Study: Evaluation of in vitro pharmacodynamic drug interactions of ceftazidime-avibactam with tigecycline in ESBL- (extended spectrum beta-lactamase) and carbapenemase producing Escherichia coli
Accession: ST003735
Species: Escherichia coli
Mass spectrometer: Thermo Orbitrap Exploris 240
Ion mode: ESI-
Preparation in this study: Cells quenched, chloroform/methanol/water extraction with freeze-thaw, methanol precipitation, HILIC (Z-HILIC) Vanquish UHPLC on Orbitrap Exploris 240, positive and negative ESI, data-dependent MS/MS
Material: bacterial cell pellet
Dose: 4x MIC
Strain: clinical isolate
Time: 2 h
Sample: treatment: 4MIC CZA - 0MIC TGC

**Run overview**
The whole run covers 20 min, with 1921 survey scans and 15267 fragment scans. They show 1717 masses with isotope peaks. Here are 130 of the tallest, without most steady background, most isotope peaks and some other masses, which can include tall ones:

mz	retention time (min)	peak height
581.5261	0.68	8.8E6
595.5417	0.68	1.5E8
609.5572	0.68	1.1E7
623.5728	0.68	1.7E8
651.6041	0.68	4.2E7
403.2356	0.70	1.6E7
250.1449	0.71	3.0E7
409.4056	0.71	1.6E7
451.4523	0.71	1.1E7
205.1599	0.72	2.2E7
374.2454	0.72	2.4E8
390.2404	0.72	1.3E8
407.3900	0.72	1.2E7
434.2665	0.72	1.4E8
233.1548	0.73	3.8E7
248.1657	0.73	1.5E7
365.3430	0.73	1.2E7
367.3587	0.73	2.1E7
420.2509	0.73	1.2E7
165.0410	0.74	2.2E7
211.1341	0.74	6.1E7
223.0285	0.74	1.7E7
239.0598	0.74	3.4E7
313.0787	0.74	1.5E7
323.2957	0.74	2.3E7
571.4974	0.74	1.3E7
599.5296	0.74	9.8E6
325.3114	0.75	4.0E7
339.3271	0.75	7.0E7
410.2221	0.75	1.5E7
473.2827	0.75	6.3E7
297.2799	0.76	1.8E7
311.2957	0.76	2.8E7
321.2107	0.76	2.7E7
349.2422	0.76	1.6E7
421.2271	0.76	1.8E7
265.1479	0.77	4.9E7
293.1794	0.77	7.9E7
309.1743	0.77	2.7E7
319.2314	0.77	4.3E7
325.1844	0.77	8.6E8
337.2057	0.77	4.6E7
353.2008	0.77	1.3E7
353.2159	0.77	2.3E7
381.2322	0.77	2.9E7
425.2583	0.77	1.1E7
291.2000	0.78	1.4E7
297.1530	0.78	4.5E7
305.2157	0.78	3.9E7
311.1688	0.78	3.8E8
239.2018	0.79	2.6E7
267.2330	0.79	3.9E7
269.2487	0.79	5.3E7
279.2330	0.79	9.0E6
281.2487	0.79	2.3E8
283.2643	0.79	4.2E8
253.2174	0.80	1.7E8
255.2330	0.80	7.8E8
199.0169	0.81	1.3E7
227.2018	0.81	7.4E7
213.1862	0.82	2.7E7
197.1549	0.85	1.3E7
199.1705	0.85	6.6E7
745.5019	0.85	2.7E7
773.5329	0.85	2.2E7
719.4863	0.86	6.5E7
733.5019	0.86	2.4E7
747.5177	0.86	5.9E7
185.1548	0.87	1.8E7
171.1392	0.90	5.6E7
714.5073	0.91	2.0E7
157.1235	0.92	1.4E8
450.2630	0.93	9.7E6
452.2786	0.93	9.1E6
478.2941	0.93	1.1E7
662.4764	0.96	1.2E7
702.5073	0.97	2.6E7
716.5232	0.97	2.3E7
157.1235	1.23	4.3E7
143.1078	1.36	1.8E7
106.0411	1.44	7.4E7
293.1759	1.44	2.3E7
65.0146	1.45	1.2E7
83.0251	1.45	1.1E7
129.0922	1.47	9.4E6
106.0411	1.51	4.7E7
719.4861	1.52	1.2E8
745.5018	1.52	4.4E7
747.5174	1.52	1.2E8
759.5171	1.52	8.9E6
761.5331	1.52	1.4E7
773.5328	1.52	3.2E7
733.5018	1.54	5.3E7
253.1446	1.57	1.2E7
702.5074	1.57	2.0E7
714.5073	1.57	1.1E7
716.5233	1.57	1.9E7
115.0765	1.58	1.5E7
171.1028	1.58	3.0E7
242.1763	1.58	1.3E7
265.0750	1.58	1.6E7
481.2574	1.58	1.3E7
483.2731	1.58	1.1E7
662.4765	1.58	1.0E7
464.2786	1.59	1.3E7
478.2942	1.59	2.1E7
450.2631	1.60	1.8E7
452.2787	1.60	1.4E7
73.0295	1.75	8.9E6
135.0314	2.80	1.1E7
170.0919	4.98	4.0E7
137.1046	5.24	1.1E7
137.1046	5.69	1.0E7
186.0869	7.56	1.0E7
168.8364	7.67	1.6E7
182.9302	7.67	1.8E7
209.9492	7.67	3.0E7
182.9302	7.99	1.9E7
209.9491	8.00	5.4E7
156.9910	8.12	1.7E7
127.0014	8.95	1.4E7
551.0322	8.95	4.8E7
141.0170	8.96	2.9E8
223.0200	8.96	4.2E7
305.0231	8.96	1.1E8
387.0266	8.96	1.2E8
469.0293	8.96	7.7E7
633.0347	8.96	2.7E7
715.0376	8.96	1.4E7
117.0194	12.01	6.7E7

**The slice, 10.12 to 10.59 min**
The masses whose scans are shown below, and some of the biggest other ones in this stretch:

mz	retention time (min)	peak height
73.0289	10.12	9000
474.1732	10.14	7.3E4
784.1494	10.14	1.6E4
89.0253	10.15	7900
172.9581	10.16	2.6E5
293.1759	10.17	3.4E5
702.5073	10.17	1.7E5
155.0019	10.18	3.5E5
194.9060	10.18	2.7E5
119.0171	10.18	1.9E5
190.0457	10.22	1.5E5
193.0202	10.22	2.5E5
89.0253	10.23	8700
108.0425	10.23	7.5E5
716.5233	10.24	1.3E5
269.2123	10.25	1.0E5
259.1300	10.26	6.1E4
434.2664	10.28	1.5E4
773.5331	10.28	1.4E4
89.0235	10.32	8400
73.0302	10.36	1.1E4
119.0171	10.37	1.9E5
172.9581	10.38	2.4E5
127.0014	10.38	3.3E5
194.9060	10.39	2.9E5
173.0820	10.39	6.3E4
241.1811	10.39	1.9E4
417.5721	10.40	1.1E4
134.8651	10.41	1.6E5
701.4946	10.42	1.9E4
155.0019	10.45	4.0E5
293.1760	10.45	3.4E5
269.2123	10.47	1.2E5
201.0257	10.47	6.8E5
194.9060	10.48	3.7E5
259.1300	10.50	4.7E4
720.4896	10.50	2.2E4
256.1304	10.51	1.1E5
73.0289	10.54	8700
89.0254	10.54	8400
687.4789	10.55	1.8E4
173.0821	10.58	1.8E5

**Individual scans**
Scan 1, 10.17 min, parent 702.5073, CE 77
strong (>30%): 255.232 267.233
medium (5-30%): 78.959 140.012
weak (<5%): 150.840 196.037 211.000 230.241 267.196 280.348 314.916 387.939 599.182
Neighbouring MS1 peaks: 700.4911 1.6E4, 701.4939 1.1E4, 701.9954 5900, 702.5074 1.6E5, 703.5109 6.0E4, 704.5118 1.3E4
[M-H]- of PE 16:0_17:1, C38H74NO8P (rule-based lipid annotation).
Peaks:
  78.959 O3P-
  140.012 C2H7NO4P-
  196.037 C5H11NO5P-
  255.232 C16H31O2-
  267.196 C16H27O3-
  267.233 C17H31O2-

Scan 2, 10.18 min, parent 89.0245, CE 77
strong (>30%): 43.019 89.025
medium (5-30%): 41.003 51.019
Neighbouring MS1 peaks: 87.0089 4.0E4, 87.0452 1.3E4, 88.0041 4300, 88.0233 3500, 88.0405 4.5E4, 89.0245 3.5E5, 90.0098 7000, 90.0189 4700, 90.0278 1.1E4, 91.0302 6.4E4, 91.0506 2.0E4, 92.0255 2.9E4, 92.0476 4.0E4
The ion is C3H5O3-. Confidence 1.00.
Peaks:
  41.003 C2HO-
  43.019 C2H3O-
  89.025 C3H5O3- (precursor)

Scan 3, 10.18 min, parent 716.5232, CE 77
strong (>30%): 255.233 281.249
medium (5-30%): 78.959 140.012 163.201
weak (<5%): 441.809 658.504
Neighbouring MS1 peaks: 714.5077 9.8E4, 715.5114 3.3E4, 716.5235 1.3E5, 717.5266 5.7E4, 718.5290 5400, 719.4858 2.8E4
[M-H]- of PE 16:0_18:1, C39H76NO8P (rule-based lipid annotation).
Peaks:
  78.959 O3P-
  140.012 C2H7NO4P-
  255.233 C16H31O2-
  281.249 C18H33O2-

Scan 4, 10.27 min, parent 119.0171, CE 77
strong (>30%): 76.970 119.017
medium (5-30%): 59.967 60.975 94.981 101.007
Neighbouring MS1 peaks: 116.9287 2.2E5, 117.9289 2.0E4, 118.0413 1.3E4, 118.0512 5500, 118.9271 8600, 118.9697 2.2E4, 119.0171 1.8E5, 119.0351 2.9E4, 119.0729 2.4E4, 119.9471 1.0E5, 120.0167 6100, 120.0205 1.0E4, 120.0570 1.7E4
Tentative composition C4H7O2S-. Confidence 0.51. Class: Sulfonyls.
Peaks:
  60.975 CHOS-
  76.970 CHO2S-
  101.007 C4H5OS-
  119.017 C4H7O2S- (precursor)

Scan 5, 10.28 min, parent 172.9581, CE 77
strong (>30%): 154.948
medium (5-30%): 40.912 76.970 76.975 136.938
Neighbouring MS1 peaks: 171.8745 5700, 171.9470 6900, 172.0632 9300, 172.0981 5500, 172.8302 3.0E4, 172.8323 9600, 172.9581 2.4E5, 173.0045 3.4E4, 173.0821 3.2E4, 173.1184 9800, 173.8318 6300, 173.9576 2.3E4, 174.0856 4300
The ion is C2H5O5S2-. This scan alone may not settle the call. Confidence 0.92.
Peaks:
  76.970 CHO2S-
  136.938 C2HO3S2-
  154.948 C2H3O4S2-

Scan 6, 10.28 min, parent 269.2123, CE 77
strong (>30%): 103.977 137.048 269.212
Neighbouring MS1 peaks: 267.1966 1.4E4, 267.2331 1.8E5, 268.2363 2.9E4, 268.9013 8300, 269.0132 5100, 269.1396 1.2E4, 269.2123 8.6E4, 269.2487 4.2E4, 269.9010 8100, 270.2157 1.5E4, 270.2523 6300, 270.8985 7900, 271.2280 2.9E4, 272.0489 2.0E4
The ion is C16H29O3-. May be an in-source fragment.

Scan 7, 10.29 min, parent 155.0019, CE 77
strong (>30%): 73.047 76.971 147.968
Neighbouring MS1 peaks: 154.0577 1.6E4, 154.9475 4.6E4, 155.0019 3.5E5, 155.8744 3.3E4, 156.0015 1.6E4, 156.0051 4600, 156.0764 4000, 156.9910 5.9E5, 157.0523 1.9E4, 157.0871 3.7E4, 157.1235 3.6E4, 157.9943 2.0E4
Tentative composition C3H7O5S-.

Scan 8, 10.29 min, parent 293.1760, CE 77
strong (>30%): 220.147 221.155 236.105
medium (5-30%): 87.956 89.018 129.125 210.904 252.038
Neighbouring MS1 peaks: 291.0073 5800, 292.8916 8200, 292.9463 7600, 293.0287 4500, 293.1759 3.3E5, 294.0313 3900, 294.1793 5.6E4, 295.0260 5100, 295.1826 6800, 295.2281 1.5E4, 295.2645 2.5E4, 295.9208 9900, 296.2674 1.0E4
Formula candidates: C17H25O4- 0.85.

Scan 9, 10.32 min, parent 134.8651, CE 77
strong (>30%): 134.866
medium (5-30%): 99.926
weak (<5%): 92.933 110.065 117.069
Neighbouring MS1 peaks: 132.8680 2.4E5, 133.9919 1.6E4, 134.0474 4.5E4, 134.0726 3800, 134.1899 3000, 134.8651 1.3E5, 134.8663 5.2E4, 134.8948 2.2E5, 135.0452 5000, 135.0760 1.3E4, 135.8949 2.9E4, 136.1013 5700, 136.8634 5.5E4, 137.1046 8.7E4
Likely inorganic or metal-containing ion. Confidence 0.65. The spectrum may be mixed.

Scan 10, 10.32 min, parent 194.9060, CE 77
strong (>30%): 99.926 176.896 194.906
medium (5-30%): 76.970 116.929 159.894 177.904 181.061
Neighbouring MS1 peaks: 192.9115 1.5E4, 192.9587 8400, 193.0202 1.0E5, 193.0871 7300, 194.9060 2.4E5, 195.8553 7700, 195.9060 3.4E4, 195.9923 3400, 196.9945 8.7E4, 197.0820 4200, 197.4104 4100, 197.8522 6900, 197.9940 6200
Likely inorganic or metal-containing ion. Confidence 0.80.

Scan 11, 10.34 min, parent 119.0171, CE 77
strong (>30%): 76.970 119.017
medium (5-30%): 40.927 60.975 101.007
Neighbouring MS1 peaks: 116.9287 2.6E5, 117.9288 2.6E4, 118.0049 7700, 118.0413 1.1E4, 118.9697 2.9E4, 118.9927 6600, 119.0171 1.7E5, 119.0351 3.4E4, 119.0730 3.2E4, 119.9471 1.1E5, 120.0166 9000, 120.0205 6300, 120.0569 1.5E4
Tentative composition C4H7O2S-. Confidence 0.51. Class: Sulfonyls.
Peaks:
  60.975 CHOS-
  76.970 CHO2S-
  101.007 C4H5OS-
  119.017 C4H7O2S- (precursor)

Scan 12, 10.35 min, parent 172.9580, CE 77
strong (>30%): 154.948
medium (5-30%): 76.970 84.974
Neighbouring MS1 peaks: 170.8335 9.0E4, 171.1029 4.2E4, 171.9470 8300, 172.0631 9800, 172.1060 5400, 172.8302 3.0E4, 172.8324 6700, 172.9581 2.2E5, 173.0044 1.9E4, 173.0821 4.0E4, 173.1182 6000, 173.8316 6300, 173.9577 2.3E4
Tentative composition C2H5O5S2-. Confidence 0.51.
Peaks:
  76.970 CHO2S-
  154.948 C2H3O4S2-

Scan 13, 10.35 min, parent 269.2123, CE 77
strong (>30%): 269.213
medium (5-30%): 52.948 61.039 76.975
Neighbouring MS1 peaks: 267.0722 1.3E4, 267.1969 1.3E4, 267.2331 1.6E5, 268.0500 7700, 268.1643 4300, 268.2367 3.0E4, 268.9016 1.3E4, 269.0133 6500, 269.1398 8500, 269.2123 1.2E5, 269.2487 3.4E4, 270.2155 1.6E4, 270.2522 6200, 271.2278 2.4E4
Tentative composition C16H29O3-. May be an in-source fragment.

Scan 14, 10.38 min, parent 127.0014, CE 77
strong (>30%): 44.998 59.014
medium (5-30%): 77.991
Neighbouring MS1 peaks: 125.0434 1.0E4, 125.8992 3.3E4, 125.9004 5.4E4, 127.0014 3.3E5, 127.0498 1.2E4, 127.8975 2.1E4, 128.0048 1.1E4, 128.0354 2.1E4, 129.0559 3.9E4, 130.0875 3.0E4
Likely salt cluster ion: C3H4O4Na-. This scan alone may not settle the call. Confidence 0.95.

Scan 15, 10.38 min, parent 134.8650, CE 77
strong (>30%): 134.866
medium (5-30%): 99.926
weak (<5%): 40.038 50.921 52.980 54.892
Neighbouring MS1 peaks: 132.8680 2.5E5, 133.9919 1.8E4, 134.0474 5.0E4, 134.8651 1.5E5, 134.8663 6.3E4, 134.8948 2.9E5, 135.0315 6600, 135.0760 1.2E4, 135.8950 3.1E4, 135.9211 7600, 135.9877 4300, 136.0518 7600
Likely inorganic or metal-containing ion. Confidence 0.65. The spectrum may be mixed.

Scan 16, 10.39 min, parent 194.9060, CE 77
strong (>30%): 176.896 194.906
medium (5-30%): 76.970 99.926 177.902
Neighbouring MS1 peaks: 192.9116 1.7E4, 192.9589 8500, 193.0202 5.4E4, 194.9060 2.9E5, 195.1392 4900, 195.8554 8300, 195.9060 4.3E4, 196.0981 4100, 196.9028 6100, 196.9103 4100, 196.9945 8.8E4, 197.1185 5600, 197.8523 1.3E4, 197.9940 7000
Likely inorganic or metal-containing ion. Confidence 0.80.

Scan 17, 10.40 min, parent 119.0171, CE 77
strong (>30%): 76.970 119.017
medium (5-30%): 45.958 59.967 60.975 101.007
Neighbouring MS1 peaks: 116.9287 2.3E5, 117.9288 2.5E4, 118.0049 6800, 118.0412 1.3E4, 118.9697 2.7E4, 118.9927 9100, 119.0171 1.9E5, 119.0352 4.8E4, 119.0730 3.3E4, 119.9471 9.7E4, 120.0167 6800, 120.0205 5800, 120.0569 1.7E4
Tentative composition C4H7O2S-. Confidence 0.51. Class: Sulfonyls.
Peaks:
  60.975 CHOS-
  76.970 CHO2S-
  101.007 C4H5OS-
  119.017 C4H7O2S- (precursor)

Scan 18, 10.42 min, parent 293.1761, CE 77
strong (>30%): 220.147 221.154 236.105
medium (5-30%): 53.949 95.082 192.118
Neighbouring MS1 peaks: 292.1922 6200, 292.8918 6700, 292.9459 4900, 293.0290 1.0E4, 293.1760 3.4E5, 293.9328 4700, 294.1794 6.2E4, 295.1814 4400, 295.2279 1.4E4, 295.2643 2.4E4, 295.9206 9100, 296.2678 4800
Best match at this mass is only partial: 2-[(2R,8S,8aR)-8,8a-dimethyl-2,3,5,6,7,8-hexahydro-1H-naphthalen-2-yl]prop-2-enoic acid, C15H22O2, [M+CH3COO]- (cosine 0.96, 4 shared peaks). Formula candidates: C17H25O4- 0.89.

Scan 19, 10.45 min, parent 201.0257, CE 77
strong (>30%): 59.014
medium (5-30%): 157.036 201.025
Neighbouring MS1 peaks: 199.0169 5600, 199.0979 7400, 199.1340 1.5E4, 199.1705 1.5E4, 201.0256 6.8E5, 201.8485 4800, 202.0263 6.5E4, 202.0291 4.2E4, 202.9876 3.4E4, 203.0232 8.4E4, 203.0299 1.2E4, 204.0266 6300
Formula candidates: C5H5N4O5- 0.21.

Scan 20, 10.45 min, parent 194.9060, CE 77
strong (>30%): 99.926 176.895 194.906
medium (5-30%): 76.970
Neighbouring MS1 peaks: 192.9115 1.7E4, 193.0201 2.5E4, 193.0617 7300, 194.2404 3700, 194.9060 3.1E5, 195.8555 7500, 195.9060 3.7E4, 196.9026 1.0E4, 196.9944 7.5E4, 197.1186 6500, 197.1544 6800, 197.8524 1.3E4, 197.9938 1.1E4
Likely inorganic or metal-containing ion. Confidence 0.80.

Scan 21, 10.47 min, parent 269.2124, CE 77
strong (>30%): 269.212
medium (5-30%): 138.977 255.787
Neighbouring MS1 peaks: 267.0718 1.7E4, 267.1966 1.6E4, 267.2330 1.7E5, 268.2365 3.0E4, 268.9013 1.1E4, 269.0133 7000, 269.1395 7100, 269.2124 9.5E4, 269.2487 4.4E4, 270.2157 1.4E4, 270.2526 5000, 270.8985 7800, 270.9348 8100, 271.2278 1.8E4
The ion is C16H29O3-. May be an in-source fragment.

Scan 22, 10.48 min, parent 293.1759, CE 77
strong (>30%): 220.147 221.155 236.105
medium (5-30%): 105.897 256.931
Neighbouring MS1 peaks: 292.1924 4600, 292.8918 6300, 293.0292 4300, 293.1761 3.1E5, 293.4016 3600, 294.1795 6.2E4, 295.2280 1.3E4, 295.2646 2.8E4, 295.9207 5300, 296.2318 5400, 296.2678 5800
Formula candidates: C17H25O4- 0.85.

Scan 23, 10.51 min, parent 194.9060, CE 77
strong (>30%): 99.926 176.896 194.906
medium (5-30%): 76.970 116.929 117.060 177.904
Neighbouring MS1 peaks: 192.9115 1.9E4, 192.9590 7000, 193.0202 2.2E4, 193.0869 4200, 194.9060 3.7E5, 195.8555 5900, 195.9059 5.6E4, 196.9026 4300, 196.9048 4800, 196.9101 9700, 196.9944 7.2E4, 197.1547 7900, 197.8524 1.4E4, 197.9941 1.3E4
Likely inorganic or metal-containing ion. Confidence 0.80.

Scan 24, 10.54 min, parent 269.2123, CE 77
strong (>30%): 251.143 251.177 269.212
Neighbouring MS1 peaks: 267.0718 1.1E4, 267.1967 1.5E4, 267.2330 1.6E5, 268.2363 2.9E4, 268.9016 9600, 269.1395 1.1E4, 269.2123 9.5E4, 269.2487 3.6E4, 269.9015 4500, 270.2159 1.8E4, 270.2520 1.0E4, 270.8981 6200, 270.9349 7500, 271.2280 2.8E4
The ion is C16H29O3-. May be an in-source fragment.

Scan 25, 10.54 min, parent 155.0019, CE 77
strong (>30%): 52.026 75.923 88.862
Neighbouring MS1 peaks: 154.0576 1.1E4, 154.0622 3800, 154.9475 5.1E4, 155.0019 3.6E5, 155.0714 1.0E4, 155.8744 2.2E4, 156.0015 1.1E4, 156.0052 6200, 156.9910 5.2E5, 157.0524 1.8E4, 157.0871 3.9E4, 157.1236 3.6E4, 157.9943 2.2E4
Tentative composition C3H7O5S-. This scan alone may not settle the call.

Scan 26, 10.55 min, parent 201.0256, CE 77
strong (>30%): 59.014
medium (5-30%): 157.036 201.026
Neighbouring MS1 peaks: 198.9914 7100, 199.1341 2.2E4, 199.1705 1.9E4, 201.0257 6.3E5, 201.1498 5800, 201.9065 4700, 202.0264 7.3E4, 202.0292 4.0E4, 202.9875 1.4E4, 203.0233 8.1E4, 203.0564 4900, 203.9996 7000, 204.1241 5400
Formula candidates: C5H13O4S2- 0.20.

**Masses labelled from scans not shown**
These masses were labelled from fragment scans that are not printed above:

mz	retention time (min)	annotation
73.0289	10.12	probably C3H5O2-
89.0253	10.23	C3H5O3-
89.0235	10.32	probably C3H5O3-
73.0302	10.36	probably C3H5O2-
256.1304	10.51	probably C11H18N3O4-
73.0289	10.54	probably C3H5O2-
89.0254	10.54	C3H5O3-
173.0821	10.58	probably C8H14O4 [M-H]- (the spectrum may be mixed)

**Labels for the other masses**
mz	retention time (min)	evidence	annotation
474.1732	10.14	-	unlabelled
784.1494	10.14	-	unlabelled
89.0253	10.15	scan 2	C3H5O3-
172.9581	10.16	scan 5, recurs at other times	probably C2H5O5S2- (perhaps background, or a peak's tail)
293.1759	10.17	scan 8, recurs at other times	unlabelled (perhaps background, or a peak's tail)
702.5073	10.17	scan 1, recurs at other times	PE 16:0_17:1, C38H74NO8P [M-H]- (perhaps background, or a peak's tail)
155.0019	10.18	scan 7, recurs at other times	tentatively C3H7O5S- (perhaps background, or a peak's tail)
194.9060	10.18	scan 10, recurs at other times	probably an inorganic or metal-containing ion (perhaps background, or a peak's tail)
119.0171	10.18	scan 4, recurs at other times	tentatively C4H7O2S- (perhaps background, or a peak's tail)
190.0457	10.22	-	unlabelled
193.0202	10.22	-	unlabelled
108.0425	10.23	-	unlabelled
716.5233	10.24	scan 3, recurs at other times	PE 16:0_18:1, C39H76NO8P [M-H]- (perhaps background, or a peak's tail)
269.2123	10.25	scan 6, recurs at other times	probably C16H29O3- (perhaps background, or a peak's tail)
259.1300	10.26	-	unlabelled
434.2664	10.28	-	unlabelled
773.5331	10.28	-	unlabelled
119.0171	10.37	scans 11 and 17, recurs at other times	tentatively C4H7O2S- (perhaps background, or a peak's tail)
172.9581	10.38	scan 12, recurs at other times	tentatively C2H5O5S2- (perhaps background, or a peak's tail)
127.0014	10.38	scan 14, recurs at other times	probably a salt cluster ion (perhaps background, or a peak's tail)
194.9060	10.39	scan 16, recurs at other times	probably an inorganic or metal-containing ion (perhaps background, or a peak's tail)
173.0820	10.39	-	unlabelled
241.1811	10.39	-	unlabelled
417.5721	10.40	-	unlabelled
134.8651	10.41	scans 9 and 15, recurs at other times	probably an inorganic or metal-containing ion (perhaps background, or a peak's tail)
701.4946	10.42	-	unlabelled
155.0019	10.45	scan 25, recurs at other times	tentatively C3H7O5S- (perhaps background, or a peak's tail)
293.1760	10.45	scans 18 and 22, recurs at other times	unlabelled (perhaps background, or a peak's tail)
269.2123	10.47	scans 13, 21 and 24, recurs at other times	tentatively C16H29O3- (perhaps background, or a peak's tail)
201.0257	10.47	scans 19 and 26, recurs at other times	unlabelled (perhaps background, or a peak's tail)
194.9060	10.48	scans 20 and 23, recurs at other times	probably an inorganic or metal-containing ion (perhaps background, or a peak's tail)
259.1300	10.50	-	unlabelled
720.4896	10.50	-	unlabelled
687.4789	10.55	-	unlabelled